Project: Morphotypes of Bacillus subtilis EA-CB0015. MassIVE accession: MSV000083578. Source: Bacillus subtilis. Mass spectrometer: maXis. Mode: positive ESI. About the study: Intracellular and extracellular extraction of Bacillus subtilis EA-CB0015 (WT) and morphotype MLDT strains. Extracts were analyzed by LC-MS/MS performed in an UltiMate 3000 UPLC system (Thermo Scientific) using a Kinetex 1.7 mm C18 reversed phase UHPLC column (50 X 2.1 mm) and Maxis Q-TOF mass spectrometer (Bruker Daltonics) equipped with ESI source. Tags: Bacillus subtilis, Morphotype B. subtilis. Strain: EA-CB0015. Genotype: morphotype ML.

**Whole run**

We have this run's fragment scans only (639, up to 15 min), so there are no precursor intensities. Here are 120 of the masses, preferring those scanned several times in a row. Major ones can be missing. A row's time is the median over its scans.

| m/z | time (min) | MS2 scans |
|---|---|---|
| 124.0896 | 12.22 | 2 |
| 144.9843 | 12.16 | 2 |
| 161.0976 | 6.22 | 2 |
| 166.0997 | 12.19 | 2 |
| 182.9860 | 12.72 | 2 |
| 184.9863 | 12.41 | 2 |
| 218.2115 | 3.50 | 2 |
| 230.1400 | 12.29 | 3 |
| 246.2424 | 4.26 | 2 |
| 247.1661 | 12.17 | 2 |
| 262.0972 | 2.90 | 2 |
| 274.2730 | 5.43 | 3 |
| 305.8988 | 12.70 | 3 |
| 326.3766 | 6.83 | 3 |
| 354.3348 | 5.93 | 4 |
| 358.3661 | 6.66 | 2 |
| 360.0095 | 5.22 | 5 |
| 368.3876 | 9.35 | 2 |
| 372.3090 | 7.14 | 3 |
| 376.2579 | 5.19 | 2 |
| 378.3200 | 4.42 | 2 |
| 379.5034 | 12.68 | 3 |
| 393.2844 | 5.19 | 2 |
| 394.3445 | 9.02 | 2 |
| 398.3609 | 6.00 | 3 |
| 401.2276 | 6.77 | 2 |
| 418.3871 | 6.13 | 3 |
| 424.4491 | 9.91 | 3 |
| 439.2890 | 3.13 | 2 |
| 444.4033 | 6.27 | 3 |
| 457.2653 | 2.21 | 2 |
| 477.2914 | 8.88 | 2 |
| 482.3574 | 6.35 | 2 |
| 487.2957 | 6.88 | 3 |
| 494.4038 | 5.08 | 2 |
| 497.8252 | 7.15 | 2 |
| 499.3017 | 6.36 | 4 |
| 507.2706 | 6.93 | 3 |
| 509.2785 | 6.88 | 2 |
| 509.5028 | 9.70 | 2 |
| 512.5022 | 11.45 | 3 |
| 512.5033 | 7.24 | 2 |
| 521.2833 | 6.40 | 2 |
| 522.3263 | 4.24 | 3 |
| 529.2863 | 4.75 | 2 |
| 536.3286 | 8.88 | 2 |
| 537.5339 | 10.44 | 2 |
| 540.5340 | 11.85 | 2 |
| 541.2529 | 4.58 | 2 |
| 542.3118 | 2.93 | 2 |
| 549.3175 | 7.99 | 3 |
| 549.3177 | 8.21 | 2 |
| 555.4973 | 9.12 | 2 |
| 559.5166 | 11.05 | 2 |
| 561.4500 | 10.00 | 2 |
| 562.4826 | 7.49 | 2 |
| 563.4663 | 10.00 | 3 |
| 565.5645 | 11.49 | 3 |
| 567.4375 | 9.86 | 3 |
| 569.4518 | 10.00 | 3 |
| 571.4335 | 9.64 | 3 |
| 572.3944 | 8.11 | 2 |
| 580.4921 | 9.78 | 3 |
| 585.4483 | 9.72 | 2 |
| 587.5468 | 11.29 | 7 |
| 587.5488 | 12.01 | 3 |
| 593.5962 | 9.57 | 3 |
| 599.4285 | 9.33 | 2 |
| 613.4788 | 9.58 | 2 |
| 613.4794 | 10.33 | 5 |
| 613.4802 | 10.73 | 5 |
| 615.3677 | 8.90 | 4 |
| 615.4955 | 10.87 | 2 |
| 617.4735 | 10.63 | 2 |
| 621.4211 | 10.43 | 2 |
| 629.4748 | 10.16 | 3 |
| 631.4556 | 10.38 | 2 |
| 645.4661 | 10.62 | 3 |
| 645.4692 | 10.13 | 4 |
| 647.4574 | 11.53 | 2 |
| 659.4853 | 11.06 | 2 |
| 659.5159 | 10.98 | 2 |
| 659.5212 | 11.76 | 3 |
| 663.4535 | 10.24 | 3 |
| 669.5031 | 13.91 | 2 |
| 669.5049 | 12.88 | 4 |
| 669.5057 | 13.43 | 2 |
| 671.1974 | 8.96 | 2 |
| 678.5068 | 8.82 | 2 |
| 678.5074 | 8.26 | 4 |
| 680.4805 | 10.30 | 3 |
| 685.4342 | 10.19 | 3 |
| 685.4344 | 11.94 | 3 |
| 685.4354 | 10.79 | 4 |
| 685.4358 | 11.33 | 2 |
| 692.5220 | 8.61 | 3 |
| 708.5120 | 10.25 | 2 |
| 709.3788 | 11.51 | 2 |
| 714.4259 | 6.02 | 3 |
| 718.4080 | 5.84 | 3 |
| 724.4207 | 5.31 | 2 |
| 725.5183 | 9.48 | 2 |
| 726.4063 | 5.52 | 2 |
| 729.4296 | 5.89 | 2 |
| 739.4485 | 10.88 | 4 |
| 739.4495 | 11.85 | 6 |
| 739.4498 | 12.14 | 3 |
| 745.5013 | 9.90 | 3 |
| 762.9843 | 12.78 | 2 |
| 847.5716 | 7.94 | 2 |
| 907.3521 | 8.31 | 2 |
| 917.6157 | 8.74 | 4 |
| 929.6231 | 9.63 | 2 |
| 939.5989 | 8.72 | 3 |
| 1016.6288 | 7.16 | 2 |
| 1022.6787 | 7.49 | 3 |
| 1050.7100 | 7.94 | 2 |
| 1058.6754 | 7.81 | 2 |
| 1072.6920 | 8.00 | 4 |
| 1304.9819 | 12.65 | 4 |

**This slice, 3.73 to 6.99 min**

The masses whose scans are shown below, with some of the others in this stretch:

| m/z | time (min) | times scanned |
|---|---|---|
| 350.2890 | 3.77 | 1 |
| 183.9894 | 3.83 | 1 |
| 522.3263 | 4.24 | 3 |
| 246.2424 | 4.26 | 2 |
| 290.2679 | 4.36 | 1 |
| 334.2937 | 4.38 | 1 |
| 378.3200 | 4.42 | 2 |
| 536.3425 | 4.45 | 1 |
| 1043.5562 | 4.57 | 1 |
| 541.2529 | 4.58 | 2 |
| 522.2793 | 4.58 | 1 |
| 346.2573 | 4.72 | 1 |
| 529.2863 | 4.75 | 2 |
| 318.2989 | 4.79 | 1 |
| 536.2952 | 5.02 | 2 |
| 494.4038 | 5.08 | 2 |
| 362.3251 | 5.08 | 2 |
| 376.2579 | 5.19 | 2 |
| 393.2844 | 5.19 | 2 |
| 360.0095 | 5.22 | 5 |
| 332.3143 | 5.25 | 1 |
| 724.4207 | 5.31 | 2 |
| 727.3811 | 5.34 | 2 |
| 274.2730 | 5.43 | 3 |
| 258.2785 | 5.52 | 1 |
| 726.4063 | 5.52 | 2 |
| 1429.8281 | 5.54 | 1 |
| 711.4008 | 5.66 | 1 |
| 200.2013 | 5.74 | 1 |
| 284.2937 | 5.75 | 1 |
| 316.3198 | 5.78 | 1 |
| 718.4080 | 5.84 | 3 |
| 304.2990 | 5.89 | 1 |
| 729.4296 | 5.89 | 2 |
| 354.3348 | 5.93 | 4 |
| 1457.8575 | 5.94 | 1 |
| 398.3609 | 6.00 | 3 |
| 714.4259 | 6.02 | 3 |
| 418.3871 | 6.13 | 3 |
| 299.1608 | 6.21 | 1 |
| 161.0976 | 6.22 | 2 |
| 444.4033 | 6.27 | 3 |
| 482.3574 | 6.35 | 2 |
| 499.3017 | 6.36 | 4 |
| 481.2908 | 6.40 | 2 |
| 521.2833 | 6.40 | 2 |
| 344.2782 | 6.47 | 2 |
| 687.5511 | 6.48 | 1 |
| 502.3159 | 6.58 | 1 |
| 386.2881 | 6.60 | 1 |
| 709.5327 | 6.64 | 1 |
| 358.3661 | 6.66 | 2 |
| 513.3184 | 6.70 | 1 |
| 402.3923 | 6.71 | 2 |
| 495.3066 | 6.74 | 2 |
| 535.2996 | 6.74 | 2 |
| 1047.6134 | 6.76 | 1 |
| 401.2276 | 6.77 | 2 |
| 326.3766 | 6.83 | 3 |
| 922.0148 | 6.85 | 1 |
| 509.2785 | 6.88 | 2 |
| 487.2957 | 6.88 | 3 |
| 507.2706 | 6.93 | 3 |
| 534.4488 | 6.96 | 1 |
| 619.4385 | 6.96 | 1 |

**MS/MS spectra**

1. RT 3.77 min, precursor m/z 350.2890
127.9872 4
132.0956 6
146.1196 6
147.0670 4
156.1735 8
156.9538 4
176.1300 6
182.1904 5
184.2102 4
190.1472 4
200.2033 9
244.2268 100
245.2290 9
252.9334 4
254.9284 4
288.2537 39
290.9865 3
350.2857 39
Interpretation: Ranked ion formulas (unconfirmed): C18H40NO5+, score 0.39.

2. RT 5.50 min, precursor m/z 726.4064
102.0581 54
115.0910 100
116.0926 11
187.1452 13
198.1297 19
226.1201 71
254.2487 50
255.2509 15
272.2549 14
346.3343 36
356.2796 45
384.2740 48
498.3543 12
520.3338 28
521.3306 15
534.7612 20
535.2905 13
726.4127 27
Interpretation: Formula only (level 4): C40H49F2N9O2, [M+H]+.

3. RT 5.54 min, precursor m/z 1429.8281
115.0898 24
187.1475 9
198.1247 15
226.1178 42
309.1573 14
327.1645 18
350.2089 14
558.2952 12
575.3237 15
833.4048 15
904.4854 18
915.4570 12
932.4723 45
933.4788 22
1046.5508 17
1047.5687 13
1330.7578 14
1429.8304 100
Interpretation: Unknown.

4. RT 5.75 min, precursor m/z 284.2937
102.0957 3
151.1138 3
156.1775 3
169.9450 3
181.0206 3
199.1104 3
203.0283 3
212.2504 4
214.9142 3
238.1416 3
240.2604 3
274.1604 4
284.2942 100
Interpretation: Tentative composition C18H38NO+.

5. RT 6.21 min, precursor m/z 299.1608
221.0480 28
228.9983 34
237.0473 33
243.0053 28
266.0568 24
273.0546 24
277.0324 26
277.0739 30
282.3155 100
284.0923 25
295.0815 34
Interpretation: Ion formula C17H24NaO3+; adduct and structure open. This ion alone may not settle the call. Some main peaks are unassigned, so the spectrum may be mixed.

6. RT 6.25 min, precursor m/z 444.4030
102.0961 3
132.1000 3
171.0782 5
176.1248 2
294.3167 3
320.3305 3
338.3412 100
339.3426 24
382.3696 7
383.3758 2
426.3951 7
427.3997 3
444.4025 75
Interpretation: Fragments: 426.3951 C26H52NO3+, 382.3696 C24H48NO2+, 338.3412 C22H44NO+. Tentatively CCCCCCCCC=CCCCCCCCCN(CCOCCO)CCOCCO or a related isomer (C26H53NO4, [M+H]+).

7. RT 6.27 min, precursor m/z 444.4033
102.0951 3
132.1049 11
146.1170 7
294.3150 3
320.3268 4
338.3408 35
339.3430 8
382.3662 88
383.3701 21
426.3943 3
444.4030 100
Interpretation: Tentatively CCCCCCCCC=CCCCCCCCCN(CCOCCO)CCOCCO or a related isomer (C26H53NO4, [M+H]+).

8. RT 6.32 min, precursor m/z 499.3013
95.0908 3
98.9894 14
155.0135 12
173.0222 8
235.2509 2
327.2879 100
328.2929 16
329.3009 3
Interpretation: Tentatively the lipid LPG 17:0 (C23H47O9P, [M+H]+).

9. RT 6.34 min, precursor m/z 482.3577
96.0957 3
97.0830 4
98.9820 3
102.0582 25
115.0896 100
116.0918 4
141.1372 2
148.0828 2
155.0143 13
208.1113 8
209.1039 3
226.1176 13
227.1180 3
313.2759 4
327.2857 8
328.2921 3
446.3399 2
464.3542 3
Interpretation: Appears at about the same time as scan 6, and the two masses fit one molecule, C26H53NO4, as [M+H]+ there and [M+K]+ here. That would make the ion C26H53KNO4+.

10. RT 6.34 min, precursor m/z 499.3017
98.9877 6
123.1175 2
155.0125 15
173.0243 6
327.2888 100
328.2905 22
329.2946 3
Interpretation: Tentatively the lipid LPG 17:0 (C23H47O9P, [M+H]+).

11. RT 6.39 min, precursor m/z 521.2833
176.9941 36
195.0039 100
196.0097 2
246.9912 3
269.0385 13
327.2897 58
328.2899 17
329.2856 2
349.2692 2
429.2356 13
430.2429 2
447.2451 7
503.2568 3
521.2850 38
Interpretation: Comes out with scan 8, and together they fit one molecule, C23H47O9P, as [M+H]+ there and [M+Na]+ here. Tentatively the lipid LPG 17:0 (C23H47O9P, [M+Na]+). This ion alone may not settle the call.

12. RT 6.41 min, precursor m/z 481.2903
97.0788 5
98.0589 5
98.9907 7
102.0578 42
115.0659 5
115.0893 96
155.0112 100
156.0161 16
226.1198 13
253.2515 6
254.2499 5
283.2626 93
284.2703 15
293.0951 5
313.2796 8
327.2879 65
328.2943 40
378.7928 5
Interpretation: Tentative composition C23H46O8P+. A better scan would help confirm this.

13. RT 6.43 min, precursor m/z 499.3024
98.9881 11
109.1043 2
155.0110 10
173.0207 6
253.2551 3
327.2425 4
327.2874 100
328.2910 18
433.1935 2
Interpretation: Tentatively the lipid LPG 17:0 (C23H47O9P, [M+H]+).

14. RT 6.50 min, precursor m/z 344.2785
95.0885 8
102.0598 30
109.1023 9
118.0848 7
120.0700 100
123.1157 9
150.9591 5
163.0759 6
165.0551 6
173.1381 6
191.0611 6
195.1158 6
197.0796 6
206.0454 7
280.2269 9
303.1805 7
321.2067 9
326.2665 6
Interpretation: Ion formula C19H38NO4+; adduct and structure open. A better scan would help confirm this. Some main peaks are unassigned, so the spectrum may be mixed.

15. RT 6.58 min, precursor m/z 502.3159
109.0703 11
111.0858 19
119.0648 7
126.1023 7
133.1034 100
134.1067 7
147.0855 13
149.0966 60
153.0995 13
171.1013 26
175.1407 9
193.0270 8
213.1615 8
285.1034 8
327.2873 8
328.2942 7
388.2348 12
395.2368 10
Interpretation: Assigned ions: 327.2873 C20H39O3+, 171.1013 C9H15O3+, 149.0966 C10H13O+. Ion formula C29H44NO6+; adduct and structure open. Some main peaks are unassigned, so the spectrum may be mixed.

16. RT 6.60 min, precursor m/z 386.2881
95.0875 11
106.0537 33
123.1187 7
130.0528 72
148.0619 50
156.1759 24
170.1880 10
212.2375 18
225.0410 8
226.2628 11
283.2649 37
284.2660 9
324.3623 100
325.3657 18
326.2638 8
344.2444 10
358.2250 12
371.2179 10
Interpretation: Losses from the precursor: C3H6 to 344.2444. By mass alone: 156.1759 C10H22N+.

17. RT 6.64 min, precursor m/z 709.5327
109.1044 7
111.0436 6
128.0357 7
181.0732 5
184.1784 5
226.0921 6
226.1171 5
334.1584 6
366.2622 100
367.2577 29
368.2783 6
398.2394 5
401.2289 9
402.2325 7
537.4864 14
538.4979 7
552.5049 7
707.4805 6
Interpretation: Tentatively Ser-C16:0, CCCCCCCCCCCCCCCC(=O)NC(CO)C(=O)O or a related isomer (C19H37NO4, [2M+Na]+). This ion alone may not settle the call.

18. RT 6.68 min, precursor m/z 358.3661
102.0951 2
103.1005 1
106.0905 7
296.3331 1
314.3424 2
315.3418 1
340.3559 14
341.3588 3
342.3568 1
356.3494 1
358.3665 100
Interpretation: Ion formula C22H48NO2+; adduct and structure open. A better scan would help confirm this.

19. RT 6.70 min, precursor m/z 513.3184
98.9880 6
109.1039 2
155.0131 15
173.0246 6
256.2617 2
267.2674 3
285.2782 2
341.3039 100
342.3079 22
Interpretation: Likely the lipid LPG 18:0 (C24H49O9P, [M+H]+).

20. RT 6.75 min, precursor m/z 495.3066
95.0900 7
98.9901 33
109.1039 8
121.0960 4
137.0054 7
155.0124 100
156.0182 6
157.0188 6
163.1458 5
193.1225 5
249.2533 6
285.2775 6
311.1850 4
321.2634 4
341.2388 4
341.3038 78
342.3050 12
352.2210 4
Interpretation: Peaks explained: 341.3038 C21H41O3+, 285.2775 C18H37O2+, 193.1225 C12H17O2+. Tentative composition C24H48O8P+. Class: Glycerophospholipids.

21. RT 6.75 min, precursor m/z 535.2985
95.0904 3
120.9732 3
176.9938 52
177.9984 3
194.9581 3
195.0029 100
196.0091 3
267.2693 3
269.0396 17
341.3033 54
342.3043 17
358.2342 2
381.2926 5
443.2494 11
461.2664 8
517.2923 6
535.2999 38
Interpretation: Comes out with scan 19, and together they fit one molecule, C24H49O9P, as [M+H]+ there and [M+Na]+ here. Likely the lipid LPG 18:0 (C24H49O9P, [M+Na]+).

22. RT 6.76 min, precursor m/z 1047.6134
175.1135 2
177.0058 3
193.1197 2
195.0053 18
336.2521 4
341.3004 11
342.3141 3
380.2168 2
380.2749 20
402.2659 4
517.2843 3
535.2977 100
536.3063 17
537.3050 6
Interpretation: Comes out with scan 19, and together they fit one molecule, C24H49O9P, as [M+H]+ there and [2M+Na]+ here. So this ion is probably C48H98NaO18P2+.

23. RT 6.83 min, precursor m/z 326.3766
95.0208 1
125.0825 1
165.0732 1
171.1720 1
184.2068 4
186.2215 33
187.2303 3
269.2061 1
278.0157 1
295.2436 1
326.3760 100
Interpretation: Tentatively Didecyl-dimethylammonium, CCCCCCCCCC[N+](C)(C)CCCCCCCCCC or a related isomer (C22H48N, [M]+). A better scan would help confirm this.

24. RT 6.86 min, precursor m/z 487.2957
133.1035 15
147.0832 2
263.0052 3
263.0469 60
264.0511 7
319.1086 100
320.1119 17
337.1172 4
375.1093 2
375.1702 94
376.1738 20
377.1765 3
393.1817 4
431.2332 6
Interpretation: Assigned ions: 375.1702 C21H28O4P+, 319.1086 C17H20O4P+. Tentatively CC(C)(C)c1cc2c(c(C(C)(C)C)c1)OP(=O)(O)Oc1c(cc(C(C)(C)C)cc1C(C)(C)C)C2 (C29H43O4P, [M+H]+).
Structure candidates for C29H43O4P [M+H]+, most likely first: 0.52 CC(C)(C)c1cc2c(c(C(C)(C)C)c1)OP(=O)(O)Oc1c(cc(C(C)(C)C)cc1C(C)(C)C)C2; 0.04 CC(C)(C)c1ccc2c(C(C)(C)C)c1Cc1c(C(C)(C)C)ccc(c1C(C)(C)C)OP(=O)(O)O2; 0.04 COP1(=O)Oc2c(cc(C(C)(C)C)cc2C(C)(C)C)-c2cc(C(C)(C)C)cc(C(C)(C)C)c2O1; 0.04 CC(C)(C)c1cc2c(c(C(C)(C)C)c1)Cc1c(cc(C(C)(C)C)cc1C(C)(C)C)OP(=O)(O)O2; 0.36 none of these

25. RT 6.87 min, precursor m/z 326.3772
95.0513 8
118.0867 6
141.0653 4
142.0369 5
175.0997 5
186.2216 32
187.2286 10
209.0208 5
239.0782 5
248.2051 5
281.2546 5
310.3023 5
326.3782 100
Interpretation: Tentatively Didecyl-dimethylammonium, CCCCCCCCCC[N+](C)(C)CCCCCCCCCC or a related isomer (C22H48N, [M]+).

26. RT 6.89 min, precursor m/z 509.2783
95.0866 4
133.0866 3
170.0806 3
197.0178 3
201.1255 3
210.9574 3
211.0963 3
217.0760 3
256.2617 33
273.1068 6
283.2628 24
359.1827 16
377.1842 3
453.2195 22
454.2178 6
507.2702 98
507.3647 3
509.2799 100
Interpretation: Elutes with scan 24, and together they fit one molecule, C29H43O4P, as [M+H]+ there and [M+Na]+ here. That would make the ion C29H43NaO4P+.

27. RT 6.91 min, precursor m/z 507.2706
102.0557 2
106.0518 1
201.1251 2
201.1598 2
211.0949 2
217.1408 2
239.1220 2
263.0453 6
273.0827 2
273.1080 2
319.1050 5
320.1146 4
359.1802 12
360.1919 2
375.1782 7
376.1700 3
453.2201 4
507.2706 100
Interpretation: [M+Na]+ of C29H40O6, probably CCCc1ccc(C2OC(C(O)CO)C3OC(c4ccc(CCC)cc4)OC(CCC)C3O2)cc1. This ion alone may not settle the call.

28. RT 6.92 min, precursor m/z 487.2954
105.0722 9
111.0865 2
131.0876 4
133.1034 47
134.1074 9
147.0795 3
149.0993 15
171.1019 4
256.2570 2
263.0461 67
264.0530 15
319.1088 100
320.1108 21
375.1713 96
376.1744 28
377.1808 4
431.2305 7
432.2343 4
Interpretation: Fragments: 375.1713 C21H28O4P+, 319.1088 C17H20O4P+. Tentatively CC(C)(C)c1cc2c(c(C(C)(C)C)c1)OP(=O)(O)Oc1c(cc(C(C)(C)C)cc1C(C)(C)C)C2 (C29H43O4P, [M+H]+).
Structure candidates for C29H43O4P [M+H]+, most likely first: 0.55 CC(C)(C)c1cc2c(c(C(C)(C)C)c1)OP(=O)(O)Oc1c(cc(C(C)(C)C)cc1C(C)(C)C)C2; 0.45 none of these

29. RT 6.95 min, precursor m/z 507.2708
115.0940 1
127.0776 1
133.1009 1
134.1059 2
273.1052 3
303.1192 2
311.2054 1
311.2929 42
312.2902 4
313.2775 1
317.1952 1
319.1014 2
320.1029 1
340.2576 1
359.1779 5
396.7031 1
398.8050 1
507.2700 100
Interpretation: Tentative composition C29H40NaO6+. This ion alone may not settle the call.

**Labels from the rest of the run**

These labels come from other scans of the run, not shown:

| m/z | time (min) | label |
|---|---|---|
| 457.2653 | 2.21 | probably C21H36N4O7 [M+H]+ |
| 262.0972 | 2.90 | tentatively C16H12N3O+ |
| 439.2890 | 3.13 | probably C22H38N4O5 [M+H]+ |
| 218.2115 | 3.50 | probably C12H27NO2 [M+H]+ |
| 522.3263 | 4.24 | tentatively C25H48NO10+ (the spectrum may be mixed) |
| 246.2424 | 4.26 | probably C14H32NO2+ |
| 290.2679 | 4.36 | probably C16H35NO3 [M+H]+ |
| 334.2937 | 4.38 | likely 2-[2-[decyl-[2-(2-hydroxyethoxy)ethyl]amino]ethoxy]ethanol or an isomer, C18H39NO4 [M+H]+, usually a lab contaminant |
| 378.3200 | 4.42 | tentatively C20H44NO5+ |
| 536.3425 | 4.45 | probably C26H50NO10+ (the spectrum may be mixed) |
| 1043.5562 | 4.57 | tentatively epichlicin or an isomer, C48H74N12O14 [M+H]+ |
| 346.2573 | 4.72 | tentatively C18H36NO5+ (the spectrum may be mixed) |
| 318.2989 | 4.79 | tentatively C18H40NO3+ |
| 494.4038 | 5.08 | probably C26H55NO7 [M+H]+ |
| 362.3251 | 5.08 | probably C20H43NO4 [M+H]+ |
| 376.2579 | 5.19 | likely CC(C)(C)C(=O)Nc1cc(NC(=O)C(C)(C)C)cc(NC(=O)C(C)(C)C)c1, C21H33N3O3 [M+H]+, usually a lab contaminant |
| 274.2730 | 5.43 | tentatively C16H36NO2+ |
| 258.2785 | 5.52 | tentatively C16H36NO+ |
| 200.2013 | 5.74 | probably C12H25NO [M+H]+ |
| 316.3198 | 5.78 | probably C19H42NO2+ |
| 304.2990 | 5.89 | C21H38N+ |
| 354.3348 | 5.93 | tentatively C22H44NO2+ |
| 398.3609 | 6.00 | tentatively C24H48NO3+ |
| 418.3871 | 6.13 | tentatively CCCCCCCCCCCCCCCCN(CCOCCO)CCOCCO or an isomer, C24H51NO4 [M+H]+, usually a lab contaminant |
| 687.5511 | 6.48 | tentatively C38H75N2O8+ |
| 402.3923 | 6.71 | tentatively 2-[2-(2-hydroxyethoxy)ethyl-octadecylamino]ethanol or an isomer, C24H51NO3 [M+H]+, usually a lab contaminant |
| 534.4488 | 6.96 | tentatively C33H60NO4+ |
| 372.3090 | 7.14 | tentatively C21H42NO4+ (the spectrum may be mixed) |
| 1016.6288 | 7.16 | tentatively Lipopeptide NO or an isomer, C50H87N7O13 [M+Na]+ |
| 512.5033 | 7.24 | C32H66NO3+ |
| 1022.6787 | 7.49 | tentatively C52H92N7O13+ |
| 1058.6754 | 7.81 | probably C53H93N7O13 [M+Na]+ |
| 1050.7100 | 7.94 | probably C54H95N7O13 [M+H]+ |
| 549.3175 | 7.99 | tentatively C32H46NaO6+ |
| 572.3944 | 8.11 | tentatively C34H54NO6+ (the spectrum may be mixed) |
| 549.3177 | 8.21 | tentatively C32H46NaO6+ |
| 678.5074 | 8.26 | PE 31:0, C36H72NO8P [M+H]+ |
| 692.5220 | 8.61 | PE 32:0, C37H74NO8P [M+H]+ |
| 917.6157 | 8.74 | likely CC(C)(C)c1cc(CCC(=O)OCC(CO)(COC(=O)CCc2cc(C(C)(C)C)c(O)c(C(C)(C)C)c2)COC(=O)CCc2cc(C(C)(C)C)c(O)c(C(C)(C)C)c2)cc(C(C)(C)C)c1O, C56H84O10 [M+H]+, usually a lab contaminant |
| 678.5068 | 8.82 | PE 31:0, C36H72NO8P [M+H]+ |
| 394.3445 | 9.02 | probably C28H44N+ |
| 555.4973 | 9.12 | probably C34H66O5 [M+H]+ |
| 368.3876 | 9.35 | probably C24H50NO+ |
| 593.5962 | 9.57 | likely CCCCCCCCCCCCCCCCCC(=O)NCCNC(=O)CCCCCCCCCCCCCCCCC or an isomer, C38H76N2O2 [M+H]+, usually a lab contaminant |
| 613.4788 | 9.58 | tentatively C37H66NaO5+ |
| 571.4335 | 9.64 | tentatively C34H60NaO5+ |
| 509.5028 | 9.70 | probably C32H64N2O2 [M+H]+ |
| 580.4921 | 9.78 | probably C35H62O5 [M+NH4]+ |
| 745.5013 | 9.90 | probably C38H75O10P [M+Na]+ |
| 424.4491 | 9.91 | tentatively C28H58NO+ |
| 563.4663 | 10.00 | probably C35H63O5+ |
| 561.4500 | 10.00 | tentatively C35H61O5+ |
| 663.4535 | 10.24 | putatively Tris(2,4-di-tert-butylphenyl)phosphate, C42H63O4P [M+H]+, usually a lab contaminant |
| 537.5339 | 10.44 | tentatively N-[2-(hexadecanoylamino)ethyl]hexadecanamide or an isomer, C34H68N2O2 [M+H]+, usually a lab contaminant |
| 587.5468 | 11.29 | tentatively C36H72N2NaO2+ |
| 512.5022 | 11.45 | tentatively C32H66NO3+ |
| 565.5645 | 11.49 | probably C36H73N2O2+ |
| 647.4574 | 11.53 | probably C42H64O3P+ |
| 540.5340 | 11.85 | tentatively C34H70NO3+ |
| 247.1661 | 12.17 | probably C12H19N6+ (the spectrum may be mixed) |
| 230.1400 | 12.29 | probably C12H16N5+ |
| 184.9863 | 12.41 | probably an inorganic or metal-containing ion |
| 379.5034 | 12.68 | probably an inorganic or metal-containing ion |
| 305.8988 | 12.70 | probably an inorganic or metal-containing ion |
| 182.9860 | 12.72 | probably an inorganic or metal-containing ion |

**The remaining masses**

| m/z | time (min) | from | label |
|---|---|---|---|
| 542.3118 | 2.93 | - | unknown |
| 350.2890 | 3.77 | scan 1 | unknown |
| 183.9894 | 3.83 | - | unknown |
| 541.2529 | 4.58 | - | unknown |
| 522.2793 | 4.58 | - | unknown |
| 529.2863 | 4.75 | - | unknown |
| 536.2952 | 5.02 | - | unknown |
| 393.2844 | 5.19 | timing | probably [M+NH4]+ of the molecule that gives 376.2579 (C21H33N3O3), usually a lab contaminant |
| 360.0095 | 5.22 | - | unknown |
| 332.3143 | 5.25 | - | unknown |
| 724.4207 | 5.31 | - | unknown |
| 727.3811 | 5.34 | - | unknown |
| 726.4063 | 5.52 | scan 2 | probably C40H49F2N9O2 [M+H]+ |
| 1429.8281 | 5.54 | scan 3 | unknown |
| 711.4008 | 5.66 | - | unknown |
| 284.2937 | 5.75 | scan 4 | tentatively C18H38NO+ |
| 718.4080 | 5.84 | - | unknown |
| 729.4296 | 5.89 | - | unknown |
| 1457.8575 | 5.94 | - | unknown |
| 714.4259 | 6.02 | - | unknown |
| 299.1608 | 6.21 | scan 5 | probably C17H24NaO3+ (the spectrum may be mixed) |
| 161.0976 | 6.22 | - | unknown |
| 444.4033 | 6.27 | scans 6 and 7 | tentatively CCCCCCCCC=CCCCCCCCCN(CCOCCO)CCOCCO or an isomer, C26H53NO4 [M+H]+, usually a lab contaminant |
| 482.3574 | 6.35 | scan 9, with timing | probably [M+K]+ of the molecule that gives 444.4033 (tentatively CCCCCCCCC=CCCCCCCCCN(CCOCCO)CCOCCO or an isomer), usually a lab contaminant |
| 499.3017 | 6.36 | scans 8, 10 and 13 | tentatively LPG 17:0, C23H47O9P [M+H]+ |
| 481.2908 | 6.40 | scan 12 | tentatively C23H46O8P+ |
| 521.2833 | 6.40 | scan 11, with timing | probably [M+Na]+ of the molecule that gives 499.3017 (tentatively LPG 17:0) |
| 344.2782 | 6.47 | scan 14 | probably C19H38NO4+ (the spectrum may be mixed) |
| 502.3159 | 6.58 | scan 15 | probably C29H44NO6+ (the spectrum may be mixed) |
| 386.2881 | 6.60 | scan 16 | unknown |
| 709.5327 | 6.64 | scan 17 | tentatively Ser-C16:0 or an isomer, C19H37NO4 [2M+Na]+ |
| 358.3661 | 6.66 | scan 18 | probably C22H48NO2+ |
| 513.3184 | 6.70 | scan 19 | likely LPG 18:0, C24H49O9P [M+H]+ |
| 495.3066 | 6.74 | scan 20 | tentatively C24H48O8P+ |
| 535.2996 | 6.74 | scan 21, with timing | probably [M+Na]+ of the molecule that gives 513.3184 (likely LPG 18:0) |
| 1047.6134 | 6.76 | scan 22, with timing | probably [2M+Na]+ of the molecule that gives 513.3184 (likely LPG 18:0) |
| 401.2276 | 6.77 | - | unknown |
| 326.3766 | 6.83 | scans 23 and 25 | tentatively Didecyl-dimethylammonium or an isomer, C22H48N [M]+, usually a lab contaminant |
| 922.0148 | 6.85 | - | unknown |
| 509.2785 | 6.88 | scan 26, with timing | probably [M+Na]+ of the molecule that gives 487.2957 (C29H43O4P), usually a lab contaminant |
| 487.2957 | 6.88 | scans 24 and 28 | tentatively CC(C)(C)c1cc2c(c(C(C)(C)C)c1)OP(=O)(O)Oc1c(cc(C(C)(C)C)cc1C(C)(C)C)C2, C29H43O4P [M+H]+, usually a lab contaminant |
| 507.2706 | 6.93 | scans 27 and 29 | likely CCCc1ccc(C2OC(C(O)CO)C3OC(c4ccc(CCC)cc4)OC(CCC)C3O2)cc1, C29H40O6 [M+Na]+ |
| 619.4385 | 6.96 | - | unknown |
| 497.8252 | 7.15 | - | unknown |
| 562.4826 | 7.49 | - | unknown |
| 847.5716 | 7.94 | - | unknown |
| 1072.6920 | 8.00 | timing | probably [M+Na]+ of the molecule that gives 1050.7100 (C54H95N7O13) |
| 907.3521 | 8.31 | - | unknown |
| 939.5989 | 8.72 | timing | probably [M+Na]+ of the molecule that gives 917.6157 (C56H84O10), usually a lab contaminant |
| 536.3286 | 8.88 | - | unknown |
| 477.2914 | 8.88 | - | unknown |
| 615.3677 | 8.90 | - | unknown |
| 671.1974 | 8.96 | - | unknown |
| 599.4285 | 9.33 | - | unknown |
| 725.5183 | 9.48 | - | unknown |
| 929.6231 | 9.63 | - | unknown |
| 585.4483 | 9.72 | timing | probably [M+Na]+ of the molecule that gives 580.4921 (C35H62O5) |
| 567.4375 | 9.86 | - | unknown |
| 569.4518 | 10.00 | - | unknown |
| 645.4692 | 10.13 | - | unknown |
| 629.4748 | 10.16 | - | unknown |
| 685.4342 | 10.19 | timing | probably [M+Na]+ of the molecule that gives 663.4535 (putatively Tris(2,4-di-tert-butylphenyl)phosphate), usually a lab contaminant |
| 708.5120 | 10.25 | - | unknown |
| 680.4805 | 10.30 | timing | probably [M+NH4]+ of the molecule that gives 663.4535 (putatively Tris(2,4-di-tert-butylphenyl)phosphate), usually a lab contaminant |
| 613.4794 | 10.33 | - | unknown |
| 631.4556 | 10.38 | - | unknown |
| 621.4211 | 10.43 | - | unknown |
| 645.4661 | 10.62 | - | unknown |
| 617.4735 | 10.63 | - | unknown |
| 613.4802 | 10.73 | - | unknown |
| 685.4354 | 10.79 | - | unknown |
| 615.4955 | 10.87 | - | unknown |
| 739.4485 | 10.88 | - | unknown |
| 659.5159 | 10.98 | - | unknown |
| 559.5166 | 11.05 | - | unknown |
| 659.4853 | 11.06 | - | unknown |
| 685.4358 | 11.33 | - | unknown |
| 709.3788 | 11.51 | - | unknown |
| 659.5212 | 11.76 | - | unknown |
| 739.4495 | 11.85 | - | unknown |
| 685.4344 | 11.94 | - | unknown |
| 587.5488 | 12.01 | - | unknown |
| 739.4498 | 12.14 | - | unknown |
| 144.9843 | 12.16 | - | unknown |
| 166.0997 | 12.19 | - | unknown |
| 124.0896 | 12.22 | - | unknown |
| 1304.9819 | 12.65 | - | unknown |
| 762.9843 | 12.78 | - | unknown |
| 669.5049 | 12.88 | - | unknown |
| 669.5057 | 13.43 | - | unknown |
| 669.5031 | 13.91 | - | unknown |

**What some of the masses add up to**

- At 5.19 min, 2 masses probably come from one molecule, likely CC(C)(C)C(=O)Nc1cc(NC(=O)C(C)(C)C)cc(NC(=O)C(C)(C)C)c1 (C21H33N3O3), usually a lab contaminant: 376.2579 [M+H]+ and 393.2844 [M+NH4]+.
- At 6.27 min, 2 masses probably come from one molecule, tentatively CCCCCCCCC=CCCCCCCCCN(CCOCCO)CCOCCO or an isomer (C26H53NO4), usually a lab contaminant: 444.4033 [M+H]+ and 482.3574 [M+K]+.
- At 6.36 min, 2 masses probably come from one molecule, tentatively LPG 17:0 (C23H47O9P): 499.3017 [M+H]+ and 521.2833 [M+Na]+.
- At 6.70 min, 3 masses probably come from one molecule, likely LPG 18:0 (C24H49O9P): 513.3184 [M+H]+, 535.2996 [M+Na]+ and 1047.6134 [2M+Na]+.
- At 6.88 min, 2 masses probably come from one molecule, tentatively CC(C)(C)c1cc2c(c(C(C)(C)C)c1)OP(=O)(O)Oc1c(cc(C(C)(C)C)cc1C(C)(C)C)C2 (C29H43O4P), usually a lab contaminant: 487.2957 [M+H]+ and 509.2785 [M+Na]+.
- At 7.94 min, 2 masses probably come from one molecule, C54H95N7O13: 1050.7100 [M+H]+ and 1072.6920 [M+Na]+.
- At 8.74 min, 2 masses probably come from one molecule, likely CC(C)(C)c1cc(CCC(=O)OCC(CO)(COC(=O)CCc2cc(C(C)(C)C)c(O)c(C(C)(C)C)c2)COC(=O)CCc2cc(C(C)(C)C)c(O)c(C(C)(C)C)c2)cc(C(C)(C)C)c1O (C56H84O10), usually a lab contaminant: 917.6157 [M+H]+ and 939.5989 [M+Na]+.
- At 9.78 min, 2 masses probably come from one molecule, C35H62O5: 580.4921 [M+NH4]+ and 585.4483 [M+Na]+.
- At 10.24 min, 3 masses probably come from one molecule, putatively Tris(2,4-di-tert-butylphenyl)phosphate (C42H63O4P), usually a lab contaminant: 663.4535 [M+H]+, 685.4342 [M+Na]+ and 680.4805 [M+NH4]+.